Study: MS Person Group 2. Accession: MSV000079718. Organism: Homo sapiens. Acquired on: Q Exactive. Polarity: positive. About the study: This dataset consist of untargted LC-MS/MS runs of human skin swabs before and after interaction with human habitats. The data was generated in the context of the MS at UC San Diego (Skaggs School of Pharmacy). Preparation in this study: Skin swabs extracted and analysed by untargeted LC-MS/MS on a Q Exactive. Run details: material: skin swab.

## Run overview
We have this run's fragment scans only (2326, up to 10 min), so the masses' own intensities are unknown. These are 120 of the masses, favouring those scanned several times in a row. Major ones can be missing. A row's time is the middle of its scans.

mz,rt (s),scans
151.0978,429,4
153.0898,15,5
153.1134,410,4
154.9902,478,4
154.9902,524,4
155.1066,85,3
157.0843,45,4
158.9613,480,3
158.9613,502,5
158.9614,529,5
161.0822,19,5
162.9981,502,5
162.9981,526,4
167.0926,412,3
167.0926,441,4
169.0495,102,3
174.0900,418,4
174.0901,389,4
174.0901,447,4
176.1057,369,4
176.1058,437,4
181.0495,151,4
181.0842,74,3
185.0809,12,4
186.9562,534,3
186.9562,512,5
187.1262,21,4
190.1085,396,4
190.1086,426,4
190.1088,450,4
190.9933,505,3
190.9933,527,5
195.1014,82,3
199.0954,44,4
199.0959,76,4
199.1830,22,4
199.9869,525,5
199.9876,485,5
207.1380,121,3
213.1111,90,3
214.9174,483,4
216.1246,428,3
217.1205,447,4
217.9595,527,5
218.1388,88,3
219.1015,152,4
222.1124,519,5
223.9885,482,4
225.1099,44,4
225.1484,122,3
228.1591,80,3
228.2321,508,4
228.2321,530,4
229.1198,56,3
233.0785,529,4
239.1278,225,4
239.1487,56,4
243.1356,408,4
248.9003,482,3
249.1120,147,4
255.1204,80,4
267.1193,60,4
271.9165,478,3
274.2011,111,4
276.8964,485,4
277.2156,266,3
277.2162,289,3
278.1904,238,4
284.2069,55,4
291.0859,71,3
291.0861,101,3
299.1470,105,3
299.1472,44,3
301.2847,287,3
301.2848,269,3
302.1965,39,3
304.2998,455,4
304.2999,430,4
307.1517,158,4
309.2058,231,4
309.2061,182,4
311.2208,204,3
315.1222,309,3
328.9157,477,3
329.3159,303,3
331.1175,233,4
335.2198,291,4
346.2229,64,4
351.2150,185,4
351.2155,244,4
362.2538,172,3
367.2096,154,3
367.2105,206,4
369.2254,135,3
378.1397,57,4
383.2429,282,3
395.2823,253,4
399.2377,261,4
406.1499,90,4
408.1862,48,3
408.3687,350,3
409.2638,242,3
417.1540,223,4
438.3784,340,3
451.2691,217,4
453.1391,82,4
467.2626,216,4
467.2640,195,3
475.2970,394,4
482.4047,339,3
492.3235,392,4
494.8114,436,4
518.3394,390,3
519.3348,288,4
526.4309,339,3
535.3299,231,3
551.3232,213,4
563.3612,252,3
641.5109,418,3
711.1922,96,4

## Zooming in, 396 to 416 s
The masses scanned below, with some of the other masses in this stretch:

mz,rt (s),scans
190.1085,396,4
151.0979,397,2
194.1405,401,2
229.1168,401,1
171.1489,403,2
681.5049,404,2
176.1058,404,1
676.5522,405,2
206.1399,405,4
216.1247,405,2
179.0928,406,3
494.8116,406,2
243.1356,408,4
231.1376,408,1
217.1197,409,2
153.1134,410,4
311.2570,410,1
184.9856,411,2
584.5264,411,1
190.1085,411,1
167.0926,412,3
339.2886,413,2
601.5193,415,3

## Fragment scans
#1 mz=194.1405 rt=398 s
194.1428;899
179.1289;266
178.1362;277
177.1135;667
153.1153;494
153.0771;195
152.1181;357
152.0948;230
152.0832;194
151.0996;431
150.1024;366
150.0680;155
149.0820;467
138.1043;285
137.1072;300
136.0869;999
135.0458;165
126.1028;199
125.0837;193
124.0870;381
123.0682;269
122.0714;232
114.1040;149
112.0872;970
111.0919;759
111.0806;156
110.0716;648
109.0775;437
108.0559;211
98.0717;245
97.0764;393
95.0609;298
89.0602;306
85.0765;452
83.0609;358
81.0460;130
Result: Formula candidates: C9H16N5+ 0.75. The first would be C9H15N5 as [M+H]+. If C9H16N5+: assigned product ions: 152.1181 C8H14N3+, 150.1024 C8H12N3+, 149.0820 C7H9N4+, 137.1072 C8H13N2+, 136.0869 C7H10N3+, 126.1028 C6H12N3+, 124.0870 C6H10N3+, 122.0714 C6H8N3+, 112.0872 C5H10N3+, 111.0919 C6H11N2+, 110.0716 C5H8N3+, 108.0559 C5H6N3+, 98.0717 C4H8N3+, 97.0764 C5H9N2+, 95.0609 C5H7N2+, 85.0765 C4H9N2+, 83.0609 C4H7N2+. Losses from the precursor: NH3 to 177.1135, C3H6 to 152.0948, C2H7N to 149.0820.

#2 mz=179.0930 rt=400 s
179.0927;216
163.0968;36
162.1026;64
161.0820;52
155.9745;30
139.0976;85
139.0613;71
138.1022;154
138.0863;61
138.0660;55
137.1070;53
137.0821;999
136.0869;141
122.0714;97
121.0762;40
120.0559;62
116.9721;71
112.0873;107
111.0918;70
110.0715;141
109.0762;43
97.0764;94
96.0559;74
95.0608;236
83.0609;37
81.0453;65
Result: Likely formula C8H10N4O ([M+H]+, ion C8H11N4O+).
Fragment ions:
  81.0453 C4H5N2+
  95.0608 C5H7N2+
  96.0559 C4H6N3+
  97.0764 C5H9N2+
  109.0762 C6H9N2+
  110.0715 C5H8N3+
  111.0918 C6H11N2+
  112.0873 C5H10N3+
  120.0559 C6H6N3+
  122.0714 C6H8N3+
  136.0869 C7H10N3+
  137.0821 C6H9N4+
  138.0660 C6H8N3O+
  139.0613 C5H7N4O+
  161.0820 C8H9N4+
  179.0927 precursor

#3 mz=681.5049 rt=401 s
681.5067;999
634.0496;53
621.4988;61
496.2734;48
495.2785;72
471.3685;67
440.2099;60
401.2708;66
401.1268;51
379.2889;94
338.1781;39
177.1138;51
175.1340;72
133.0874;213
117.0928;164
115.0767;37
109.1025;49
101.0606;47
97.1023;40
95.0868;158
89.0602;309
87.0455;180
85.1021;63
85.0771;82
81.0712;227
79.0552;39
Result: The ion is C41H70NaO6+. Another ion of the same compound would help confirm this.

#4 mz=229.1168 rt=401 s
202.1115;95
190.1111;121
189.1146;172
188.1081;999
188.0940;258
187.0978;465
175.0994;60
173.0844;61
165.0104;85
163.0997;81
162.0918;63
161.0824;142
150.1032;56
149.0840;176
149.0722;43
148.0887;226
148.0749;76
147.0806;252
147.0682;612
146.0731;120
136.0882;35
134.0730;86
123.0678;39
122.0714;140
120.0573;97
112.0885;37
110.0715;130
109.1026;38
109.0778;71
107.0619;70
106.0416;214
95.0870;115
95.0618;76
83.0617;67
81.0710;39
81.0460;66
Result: By mass alone: 161.0824 C8H9N4+, 122.0714 C6H8N3+, 110.0715 C5H8N3+.

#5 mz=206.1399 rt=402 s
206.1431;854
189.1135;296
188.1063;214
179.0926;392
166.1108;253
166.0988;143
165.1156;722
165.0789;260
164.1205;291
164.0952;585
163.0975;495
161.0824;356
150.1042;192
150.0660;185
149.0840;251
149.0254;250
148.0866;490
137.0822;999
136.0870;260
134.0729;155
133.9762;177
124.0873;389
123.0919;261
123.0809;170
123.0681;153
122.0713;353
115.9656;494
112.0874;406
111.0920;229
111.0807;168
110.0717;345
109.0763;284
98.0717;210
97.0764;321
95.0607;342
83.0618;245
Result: Losses from the precursor: NH3 to 189.1135, C2H7N to 161.0824. By mass alone: 161.0824 C8H9N4+, 148.0866 C8H10N3+, 136.0870 C7H10N3+, 124.0873 C6H10N3+, 122.0713 C6H8N3+, 111.0920 C6H11N2+, 110.0717 C5H8N3+, 109.0763 C6H9N2+, 97.0764 C5H9N2+, 95.0607 C5H7N2+.

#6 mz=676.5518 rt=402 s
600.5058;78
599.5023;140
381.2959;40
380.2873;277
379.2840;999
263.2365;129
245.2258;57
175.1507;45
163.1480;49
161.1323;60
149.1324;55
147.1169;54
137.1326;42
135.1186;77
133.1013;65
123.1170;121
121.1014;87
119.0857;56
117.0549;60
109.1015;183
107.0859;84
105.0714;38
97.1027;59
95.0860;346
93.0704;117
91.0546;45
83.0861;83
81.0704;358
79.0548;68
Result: Best ion formula, uncertain: C41H74NO6+.
Fragment ions:
  79.0548 C6H7+
  81.0704 C6H9+
  83.0861 C6H11+
  91.0546 C7H7+
  93.0704 C7H9+
  95.0860 C7H11+
  107.0859 C8H11+
  109.1015 C8H13+
  117.0549 C5H9O3+
  119.0857 C9H11+
  123.1170 C9H15+
  133.1013 C10H13+
  137.1326 C10H17+
  147.1169 C11H15+
  149.1324 C11H17+
  161.1323 C12H17+
  163.1480 C12H19+
  245.2258 C18H29+
  263.2365 C18H31O+
  379.2840 C23H39O4+
  599.5023 C39H67O4+

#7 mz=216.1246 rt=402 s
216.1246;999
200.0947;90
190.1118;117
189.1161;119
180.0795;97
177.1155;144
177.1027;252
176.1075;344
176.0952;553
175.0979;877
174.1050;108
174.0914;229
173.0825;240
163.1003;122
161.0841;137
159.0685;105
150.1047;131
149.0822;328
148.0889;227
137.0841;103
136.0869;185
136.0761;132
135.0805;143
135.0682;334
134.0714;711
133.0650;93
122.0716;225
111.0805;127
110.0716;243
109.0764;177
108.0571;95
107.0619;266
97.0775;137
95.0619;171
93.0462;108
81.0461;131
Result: Best ion formula, uncertain: C11H14N5+. The call may need more than this one scan.

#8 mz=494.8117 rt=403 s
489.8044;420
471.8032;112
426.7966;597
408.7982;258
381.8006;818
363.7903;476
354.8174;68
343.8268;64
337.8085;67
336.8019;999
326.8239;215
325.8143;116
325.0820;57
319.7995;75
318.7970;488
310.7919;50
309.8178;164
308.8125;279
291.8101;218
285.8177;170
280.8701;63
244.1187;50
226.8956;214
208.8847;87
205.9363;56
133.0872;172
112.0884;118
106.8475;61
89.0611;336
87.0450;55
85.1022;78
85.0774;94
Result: Likely inorganic or metal-containing ion.

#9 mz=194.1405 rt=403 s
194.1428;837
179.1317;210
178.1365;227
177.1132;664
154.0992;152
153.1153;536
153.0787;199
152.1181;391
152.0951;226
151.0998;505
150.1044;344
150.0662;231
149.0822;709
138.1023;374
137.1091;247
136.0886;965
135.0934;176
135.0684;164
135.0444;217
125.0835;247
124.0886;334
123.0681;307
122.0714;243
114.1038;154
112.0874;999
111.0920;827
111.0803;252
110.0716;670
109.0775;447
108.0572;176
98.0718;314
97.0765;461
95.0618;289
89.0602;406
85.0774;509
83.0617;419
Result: Losses from the precursor: NH3 to 177.1132, C2H7N to 149.0822. By mass alone: 152.1181 C8H14N3+, 138.1023 C7H12N3+, 122.0714 C6H8N3+, 111.0920 C6H11N2+, 110.0716 C5H8N3+, 97.0765 C5H9N2+, 89.0602 C4H9O2+.

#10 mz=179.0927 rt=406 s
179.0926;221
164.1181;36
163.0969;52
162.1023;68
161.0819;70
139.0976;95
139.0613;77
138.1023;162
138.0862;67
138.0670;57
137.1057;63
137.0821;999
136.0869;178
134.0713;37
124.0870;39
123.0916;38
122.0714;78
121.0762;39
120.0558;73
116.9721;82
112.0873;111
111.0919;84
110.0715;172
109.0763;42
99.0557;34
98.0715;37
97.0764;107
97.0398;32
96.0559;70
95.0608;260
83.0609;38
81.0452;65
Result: Likely formula C8H10N4O ([M+H]+, ion C8H11N4O+).
Fragment ions:
  81.0452 C4H5N2+
  95.0608 C5H7N2+
  96.0559 C4H6N3+
  97.0764 C5H9N2+
  109.0763 C6H9N2+
  110.0715 C5H8N3+
  111.0919 C6H11N2+
  112.0873 C5H10N3+
  120.0558 C6H6N3+
  122.0714 C6H8N3+
  136.0869 C7H10N3+
  137.0821 C6H9N4+
  138.0670 C6H8N3O+
  139.0613 C5H7N4O+
  161.0819 C8H9N4+
  179.0926 precursor

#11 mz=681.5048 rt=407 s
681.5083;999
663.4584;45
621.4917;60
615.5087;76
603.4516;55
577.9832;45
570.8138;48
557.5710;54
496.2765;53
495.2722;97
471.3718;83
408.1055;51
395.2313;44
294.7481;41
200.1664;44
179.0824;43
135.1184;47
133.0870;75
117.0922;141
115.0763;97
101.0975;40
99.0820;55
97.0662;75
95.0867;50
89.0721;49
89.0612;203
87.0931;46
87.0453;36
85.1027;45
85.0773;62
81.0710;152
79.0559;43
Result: The ion is C41H70NaO6+. Another ion of the same compound would help confirm this.

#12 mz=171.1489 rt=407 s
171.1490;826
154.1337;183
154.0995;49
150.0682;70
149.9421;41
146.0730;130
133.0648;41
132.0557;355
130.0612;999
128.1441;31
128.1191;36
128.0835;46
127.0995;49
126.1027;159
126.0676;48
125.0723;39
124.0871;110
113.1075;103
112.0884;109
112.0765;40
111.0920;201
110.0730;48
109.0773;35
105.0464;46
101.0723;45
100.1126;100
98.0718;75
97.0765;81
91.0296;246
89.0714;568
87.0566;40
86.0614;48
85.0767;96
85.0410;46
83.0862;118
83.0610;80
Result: Best ion formula, uncertain: C9H19N2O+. This scan alone may not settle the call.

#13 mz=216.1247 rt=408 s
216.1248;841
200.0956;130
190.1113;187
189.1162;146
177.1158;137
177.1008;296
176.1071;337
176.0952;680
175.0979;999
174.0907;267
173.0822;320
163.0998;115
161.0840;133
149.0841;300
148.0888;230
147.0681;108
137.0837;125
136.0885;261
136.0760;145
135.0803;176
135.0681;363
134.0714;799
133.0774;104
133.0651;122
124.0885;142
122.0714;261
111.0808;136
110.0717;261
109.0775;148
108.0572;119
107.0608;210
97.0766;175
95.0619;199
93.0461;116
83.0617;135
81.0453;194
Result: Best ion formula, uncertain: C11H14N5+. The call may need more than this one scan.

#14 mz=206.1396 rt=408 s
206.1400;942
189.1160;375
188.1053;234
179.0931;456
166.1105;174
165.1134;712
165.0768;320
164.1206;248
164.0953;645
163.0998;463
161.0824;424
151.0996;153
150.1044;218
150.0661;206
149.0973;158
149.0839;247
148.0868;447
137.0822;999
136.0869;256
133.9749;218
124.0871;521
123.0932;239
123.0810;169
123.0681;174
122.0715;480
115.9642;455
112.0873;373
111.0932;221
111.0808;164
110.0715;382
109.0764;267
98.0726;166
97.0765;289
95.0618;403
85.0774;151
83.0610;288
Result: Best ion formula, uncertain: C10H16N5+.

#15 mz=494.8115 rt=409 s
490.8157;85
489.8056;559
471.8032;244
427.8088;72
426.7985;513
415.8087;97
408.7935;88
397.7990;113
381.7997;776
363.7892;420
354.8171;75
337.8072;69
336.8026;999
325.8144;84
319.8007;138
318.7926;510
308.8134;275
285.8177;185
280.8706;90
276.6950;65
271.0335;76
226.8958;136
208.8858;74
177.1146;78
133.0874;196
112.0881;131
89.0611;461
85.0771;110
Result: Likely inorganic or metal-containing ion.

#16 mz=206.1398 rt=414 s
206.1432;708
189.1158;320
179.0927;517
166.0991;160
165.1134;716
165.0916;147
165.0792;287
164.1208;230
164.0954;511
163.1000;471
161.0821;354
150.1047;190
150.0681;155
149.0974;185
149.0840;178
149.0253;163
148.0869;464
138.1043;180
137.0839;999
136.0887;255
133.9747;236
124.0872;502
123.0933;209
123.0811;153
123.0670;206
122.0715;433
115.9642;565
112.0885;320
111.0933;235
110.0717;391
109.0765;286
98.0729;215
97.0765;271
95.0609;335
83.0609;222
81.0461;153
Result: Losses from the precursor: C2H7N to 161.0821. By mass alone: 148.0869 C8H10N3+, 124.0872 C6H10N3+, 122.0715 C6H8N3+, 110.0717 C5H8N3+, 109.0765 C6H9N2+, 97.0765 C5H9N2+, 95.0609 C5H7N2+, 83.0609 C4H7N2+.

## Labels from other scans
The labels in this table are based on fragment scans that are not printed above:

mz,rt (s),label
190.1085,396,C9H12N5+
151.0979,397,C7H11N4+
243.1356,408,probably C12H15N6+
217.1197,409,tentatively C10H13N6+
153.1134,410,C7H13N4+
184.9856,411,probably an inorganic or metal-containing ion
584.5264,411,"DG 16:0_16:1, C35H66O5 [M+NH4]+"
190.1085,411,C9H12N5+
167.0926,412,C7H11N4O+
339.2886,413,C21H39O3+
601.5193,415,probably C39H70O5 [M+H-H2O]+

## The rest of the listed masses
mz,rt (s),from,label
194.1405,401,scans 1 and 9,no label
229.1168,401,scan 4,no label
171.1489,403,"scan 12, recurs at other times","tentatively C9H19N2O+ (perhaps background, or a peak's tail)"
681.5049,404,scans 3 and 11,probably C41H70NaO6+
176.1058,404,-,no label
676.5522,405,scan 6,tentatively C41H74NO6+
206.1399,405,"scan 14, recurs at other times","tentatively C10H16N5+ (perhaps background, or a peak's tail)"
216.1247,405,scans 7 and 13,tentatively C11H14N5+
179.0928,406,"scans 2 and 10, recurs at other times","probably C8H10N4O [M+H]+ (perhaps background, or a peak's tail)"
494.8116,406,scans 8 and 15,probably an inorganic or metal-containing ion
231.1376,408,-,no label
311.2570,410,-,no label